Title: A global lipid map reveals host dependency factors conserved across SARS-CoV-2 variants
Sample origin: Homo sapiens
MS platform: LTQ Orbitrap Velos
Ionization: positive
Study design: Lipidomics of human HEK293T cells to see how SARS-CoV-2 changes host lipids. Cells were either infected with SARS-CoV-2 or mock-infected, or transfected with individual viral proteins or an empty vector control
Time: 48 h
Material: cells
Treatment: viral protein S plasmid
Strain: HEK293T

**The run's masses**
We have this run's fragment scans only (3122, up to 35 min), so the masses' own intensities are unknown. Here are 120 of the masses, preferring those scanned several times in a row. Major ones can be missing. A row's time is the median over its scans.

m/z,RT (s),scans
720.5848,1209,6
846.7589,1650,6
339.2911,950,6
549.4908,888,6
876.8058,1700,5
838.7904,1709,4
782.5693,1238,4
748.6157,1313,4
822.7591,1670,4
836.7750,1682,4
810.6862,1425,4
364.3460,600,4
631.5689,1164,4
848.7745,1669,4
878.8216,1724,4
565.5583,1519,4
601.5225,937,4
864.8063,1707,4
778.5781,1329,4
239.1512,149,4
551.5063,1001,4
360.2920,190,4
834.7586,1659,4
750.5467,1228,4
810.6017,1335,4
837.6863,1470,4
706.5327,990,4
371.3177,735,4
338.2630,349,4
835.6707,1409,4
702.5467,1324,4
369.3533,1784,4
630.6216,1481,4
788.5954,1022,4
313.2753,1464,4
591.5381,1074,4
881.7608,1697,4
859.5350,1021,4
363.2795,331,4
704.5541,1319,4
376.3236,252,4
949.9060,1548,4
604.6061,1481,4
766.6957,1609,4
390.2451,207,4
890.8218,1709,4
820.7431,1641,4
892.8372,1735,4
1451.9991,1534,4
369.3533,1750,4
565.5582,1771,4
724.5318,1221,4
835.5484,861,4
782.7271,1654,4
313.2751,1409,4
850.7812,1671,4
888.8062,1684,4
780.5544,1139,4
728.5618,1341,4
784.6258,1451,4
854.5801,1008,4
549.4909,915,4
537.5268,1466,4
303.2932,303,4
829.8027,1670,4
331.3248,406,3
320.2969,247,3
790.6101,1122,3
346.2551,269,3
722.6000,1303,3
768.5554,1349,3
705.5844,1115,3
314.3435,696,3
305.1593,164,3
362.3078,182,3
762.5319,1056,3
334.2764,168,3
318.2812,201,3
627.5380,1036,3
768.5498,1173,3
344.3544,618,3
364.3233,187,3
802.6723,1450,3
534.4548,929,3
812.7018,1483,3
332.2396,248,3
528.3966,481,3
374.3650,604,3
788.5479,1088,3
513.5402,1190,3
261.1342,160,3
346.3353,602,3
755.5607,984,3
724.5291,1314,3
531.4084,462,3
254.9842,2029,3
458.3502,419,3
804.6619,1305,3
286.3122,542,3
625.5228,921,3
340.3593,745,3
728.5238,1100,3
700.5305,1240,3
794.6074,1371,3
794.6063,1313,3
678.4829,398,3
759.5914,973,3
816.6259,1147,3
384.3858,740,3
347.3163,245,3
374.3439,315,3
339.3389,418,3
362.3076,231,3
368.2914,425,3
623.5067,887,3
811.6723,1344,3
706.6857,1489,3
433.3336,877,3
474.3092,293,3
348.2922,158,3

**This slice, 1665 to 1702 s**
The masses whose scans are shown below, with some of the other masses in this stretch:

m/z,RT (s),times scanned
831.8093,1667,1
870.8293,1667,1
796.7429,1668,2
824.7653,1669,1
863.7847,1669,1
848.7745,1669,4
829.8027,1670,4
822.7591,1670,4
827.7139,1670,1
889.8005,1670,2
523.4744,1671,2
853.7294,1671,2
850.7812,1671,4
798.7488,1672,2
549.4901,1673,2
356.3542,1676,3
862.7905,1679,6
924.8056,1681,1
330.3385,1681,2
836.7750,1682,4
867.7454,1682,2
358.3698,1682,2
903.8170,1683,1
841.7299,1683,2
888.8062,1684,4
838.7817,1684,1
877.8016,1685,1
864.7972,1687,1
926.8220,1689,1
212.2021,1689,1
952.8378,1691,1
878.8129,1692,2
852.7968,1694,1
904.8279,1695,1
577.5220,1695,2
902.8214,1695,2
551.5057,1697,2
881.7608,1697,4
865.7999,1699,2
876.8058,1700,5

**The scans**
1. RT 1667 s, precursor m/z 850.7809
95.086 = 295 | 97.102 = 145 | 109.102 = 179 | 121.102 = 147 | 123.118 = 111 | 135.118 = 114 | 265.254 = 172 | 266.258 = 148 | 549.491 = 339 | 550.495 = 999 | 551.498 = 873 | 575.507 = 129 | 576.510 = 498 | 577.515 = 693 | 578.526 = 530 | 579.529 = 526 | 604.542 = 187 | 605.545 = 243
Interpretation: The ion is C53H102NO6+. The selected precursor is its M+2 isotope peak.

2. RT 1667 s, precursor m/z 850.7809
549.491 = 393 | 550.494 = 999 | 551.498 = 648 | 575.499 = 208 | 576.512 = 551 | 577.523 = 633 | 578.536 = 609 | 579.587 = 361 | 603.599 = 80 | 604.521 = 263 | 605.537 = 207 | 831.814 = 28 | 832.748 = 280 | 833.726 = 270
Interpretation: The ion is C53H102NO6+. The selected precursor is its M+2 isotope peak.

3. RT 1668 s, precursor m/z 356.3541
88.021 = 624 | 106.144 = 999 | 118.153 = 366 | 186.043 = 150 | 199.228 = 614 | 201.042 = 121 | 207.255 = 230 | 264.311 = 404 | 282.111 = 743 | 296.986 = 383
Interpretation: Tentative composition C22H46NO2+. Much of the strong signal is not assigned to this ion.

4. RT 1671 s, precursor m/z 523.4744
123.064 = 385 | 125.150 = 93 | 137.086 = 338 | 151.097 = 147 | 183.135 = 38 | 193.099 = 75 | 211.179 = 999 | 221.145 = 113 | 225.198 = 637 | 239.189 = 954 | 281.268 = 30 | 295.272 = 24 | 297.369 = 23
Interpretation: The ion is C33H63O4+. This scan alone may not settle the call. Much of the strong signal is not assigned to this ion.

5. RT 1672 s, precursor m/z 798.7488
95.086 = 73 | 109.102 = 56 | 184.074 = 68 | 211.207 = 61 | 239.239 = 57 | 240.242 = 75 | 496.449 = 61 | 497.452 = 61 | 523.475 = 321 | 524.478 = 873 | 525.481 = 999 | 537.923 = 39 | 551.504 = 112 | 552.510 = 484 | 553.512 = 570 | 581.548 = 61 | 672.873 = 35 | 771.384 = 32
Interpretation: Tentative composition C49H98NO6+. The selected precursor is its M+2 isotope peak.

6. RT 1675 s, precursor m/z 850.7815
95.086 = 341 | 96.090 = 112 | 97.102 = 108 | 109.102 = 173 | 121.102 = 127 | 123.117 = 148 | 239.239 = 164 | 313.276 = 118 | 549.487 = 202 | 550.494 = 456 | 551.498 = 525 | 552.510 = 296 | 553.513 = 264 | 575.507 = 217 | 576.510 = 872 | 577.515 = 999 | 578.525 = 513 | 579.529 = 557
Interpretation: The ion is C53H102NO6+. The selected precursor is its M+2 isotope peak.

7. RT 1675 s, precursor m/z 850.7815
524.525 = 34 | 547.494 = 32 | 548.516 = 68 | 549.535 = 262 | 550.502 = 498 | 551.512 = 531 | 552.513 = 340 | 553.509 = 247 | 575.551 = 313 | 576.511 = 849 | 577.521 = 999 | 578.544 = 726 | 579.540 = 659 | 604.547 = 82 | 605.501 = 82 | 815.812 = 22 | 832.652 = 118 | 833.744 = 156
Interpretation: The ion is C53H102NO6+. The selected precursor is its M+2 isotope peak.

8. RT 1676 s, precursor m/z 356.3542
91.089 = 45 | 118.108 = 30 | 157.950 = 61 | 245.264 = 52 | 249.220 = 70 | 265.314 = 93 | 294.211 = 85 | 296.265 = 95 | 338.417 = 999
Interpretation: The ion is C22H46NO2+. Much of the strong signal is not assigned to this ion.

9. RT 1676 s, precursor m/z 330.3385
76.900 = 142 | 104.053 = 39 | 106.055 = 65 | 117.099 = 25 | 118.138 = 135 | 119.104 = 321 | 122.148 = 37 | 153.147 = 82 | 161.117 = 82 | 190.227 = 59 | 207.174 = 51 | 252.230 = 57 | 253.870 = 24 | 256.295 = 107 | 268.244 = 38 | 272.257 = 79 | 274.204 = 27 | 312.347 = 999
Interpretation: Tentative composition C20H44NO2+. Much of the strong signal is not assigned to this ion.

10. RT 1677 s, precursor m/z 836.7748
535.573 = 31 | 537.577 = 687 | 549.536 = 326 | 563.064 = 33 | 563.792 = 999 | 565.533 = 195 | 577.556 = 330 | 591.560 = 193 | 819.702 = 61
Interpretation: Tentative composition C52H102NO6+.

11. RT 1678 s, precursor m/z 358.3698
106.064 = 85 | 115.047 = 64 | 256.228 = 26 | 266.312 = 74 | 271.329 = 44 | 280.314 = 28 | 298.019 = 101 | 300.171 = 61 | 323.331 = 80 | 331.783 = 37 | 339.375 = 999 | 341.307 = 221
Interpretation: The ion is C22H48NO2+.

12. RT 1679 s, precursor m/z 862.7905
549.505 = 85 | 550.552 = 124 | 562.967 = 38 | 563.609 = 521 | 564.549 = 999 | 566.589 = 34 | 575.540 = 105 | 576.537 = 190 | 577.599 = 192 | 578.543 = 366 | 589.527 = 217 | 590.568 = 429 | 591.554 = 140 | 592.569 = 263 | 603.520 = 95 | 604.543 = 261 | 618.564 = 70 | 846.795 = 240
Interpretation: The ion is C54H104NO6+.

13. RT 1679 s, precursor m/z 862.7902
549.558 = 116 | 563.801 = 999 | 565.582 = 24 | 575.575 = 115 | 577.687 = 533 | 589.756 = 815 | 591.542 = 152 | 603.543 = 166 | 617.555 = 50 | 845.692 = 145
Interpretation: Tentative composition C54H104NO6+.

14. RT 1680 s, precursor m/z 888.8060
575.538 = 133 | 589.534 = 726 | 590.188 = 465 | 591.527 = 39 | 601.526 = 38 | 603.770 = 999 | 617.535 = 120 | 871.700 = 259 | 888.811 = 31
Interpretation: Tentative composition C56H106NO6+. Much of the strong signal is not assigned to this ion.

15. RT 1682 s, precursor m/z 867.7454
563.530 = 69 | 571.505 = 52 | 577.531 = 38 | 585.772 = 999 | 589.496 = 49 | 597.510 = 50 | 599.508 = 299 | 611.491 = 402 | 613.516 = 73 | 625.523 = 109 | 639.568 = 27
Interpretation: The ion is C54H100NaO6+. This scan alone may not settle the call. Much of the strong signal is not assigned to this ion.

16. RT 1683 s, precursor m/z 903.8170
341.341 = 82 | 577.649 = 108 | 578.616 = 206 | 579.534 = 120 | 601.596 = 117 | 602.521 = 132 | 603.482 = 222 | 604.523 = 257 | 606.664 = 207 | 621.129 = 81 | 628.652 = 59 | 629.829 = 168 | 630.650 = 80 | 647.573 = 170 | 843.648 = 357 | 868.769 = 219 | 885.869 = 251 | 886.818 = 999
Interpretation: Tentative composition C56H107N2O6+. Another ion of the same compound would help confirm this.

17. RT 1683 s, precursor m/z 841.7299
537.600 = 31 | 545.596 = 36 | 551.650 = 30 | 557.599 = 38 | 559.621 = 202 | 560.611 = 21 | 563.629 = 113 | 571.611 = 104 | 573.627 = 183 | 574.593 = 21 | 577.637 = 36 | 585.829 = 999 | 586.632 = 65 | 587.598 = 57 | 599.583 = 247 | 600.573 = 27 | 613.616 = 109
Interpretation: The ion is C52H98NaO6+. This scan alone may not settle the call.

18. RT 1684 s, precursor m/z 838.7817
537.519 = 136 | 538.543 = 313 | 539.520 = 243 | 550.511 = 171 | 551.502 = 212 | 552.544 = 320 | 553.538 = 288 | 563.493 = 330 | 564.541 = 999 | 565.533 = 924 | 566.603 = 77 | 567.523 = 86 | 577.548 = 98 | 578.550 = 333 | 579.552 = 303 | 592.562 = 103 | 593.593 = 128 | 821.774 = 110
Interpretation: The ion is C52H102NO6+. The selected precursor is its M+2 isotope peak.

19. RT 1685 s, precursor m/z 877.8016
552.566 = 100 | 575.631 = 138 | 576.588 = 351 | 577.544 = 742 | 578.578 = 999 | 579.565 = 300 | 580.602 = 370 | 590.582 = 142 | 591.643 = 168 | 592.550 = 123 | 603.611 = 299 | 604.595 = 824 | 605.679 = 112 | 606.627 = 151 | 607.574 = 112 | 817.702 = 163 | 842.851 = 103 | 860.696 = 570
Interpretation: Tentative composition C54H105N2O6+. This scan alone may not settle the call.

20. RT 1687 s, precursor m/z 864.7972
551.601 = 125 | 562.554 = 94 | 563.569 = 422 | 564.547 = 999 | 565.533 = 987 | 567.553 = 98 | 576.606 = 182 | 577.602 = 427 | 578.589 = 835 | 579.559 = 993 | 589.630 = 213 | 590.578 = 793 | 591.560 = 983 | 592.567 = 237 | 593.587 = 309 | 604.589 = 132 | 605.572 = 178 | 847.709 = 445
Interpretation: Tentative composition C54H104NO6+. The selected precursor is its M+2 isotope peak.

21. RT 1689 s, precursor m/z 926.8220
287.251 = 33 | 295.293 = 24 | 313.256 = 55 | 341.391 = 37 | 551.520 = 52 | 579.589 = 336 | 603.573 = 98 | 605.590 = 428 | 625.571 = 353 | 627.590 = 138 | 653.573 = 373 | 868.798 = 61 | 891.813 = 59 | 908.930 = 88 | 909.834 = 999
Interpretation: The ion is C59H108NO6+.

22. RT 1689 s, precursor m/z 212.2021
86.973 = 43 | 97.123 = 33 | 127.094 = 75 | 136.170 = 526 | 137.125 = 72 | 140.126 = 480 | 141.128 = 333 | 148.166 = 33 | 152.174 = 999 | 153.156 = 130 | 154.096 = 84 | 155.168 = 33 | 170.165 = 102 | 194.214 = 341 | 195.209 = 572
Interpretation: Tentative composition C13H26NO+. This scan alone may not settle the call. Much of the strong signal is not assigned to this ion.

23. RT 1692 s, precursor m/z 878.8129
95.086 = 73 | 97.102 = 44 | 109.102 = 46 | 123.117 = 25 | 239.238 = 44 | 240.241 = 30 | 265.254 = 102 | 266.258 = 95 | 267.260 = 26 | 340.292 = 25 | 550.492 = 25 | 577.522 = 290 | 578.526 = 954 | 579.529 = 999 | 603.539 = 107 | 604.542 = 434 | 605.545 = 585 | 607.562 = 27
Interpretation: Tentative composition C55H106NO6+. The selected precursor is its M+2 isotope peak.

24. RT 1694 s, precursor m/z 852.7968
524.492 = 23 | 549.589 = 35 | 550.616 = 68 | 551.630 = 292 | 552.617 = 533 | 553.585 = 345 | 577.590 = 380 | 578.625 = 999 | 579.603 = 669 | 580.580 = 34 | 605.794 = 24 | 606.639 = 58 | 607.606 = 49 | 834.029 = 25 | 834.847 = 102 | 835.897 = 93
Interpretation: Tentative composition C53H104NO6+. The selected precursor is its M+2 isotope peak.

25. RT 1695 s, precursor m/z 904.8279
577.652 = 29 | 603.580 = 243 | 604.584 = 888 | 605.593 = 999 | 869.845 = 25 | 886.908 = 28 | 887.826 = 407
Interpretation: Tentative composition C57H108NO6+. The selected precursor is its M+2 isotope peak.

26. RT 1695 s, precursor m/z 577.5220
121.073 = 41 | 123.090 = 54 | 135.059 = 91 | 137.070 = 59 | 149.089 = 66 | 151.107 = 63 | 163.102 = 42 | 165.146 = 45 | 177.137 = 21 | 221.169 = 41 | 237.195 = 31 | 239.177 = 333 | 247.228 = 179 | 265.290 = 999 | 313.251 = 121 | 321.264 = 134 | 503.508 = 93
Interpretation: Tentative composition C37H69O4+.
Peaks: 265.290: C19H37+; 247.228: C14H31O3+

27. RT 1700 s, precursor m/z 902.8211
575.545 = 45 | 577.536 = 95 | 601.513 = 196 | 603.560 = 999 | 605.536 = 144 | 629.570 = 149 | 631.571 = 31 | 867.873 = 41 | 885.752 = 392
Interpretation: Likely formula C57H104O6 ([M+NH4]+, ion C57H108NO6+). This scan alone may not settle the call.
Peaks: 603.560: C36H75O6+

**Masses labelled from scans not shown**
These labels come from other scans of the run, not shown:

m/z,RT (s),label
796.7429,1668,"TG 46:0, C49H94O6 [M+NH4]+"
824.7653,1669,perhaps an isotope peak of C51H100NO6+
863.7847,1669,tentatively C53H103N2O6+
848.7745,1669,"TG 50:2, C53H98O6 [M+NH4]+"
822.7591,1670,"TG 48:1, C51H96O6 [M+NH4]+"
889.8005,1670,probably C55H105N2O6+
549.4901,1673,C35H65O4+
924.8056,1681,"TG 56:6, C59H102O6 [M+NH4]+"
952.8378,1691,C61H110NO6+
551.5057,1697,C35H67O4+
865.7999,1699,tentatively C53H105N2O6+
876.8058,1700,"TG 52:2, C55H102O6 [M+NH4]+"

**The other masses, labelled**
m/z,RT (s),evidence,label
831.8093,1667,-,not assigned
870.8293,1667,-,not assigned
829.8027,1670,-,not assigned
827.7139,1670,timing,probably [M+Na]+ of the molecule that gives 822.7591 (TG 48:1)
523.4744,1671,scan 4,probably C33H63O4+ (the spectrum may be mixed)
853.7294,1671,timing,probably [M+Na]+ of the molecule that gives 848.7745 (TG 50:2)
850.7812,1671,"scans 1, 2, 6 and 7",perhaps an isotope peak of C53H102NO6+
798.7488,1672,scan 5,perhaps an isotope peak of C49H98NO6+
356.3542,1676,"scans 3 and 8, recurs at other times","tentatively C22H46NO2+ (the spectrum may be mixed) (perhaps background, or a peak's tail)"
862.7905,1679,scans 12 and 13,probably C54H104NO6+
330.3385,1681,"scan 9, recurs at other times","tentatively C20H44NO2+ (the spectrum may be mixed) (perhaps background, or a peak's tail)"
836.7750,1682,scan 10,tentatively C52H102NO6+
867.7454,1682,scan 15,probably C54H100NaO6+ (the spectrum may be mixed)
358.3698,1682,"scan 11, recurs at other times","probably C22H48NO2+ (perhaps background, or a peak's tail)"
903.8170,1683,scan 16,tentatively C56H107N2O6+
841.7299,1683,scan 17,probably C52H98NaO6+
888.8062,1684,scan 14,tentatively C56H106NO6+ (the spectrum may be mixed)
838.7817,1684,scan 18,perhaps an isotope peak of C52H102NO6+
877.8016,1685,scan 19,tentatively C54H105N2O6+
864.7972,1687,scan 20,perhaps an isotope peak of C54H104NO6+
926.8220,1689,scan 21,probably C59H108NO6+
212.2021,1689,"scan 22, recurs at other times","tentatively C13H26NO+ (the spectrum may be mixed) (perhaps background, or a peak's tail)"
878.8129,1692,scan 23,perhaps an isotope peak of C55H106NO6+
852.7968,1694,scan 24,perhaps an isotope peak of C53H104NO6+
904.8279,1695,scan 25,perhaps an isotope peak of C57H108NO6+
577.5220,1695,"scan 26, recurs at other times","tentatively C37H69O4+ (perhaps background, or a peak's tail)"
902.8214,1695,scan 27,probably C57H104O6 [M+NH4]+
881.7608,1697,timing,probably [M+Na]+ of the molecule that gives 876.8058 (TG 52:2)

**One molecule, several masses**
- At 1669 s, 2 masses probably come from one molecule, TG 50:2 (C53H98O6): 848.7745 [M+NH4]+ and 853.7294 [M+Na]+.
- At 1670 s, 2 masses probably come from one molecule, TG 48:1 (C51H96O6): 822.7591 [M+NH4]+ and 827.7139 [M+Na]+.
- At 1700 s, 2 masses probably come from one molecule, TG 52:2 (C55H102O6): 876.8058 [M+NH4]+ and 881.7608 [M+Na]+.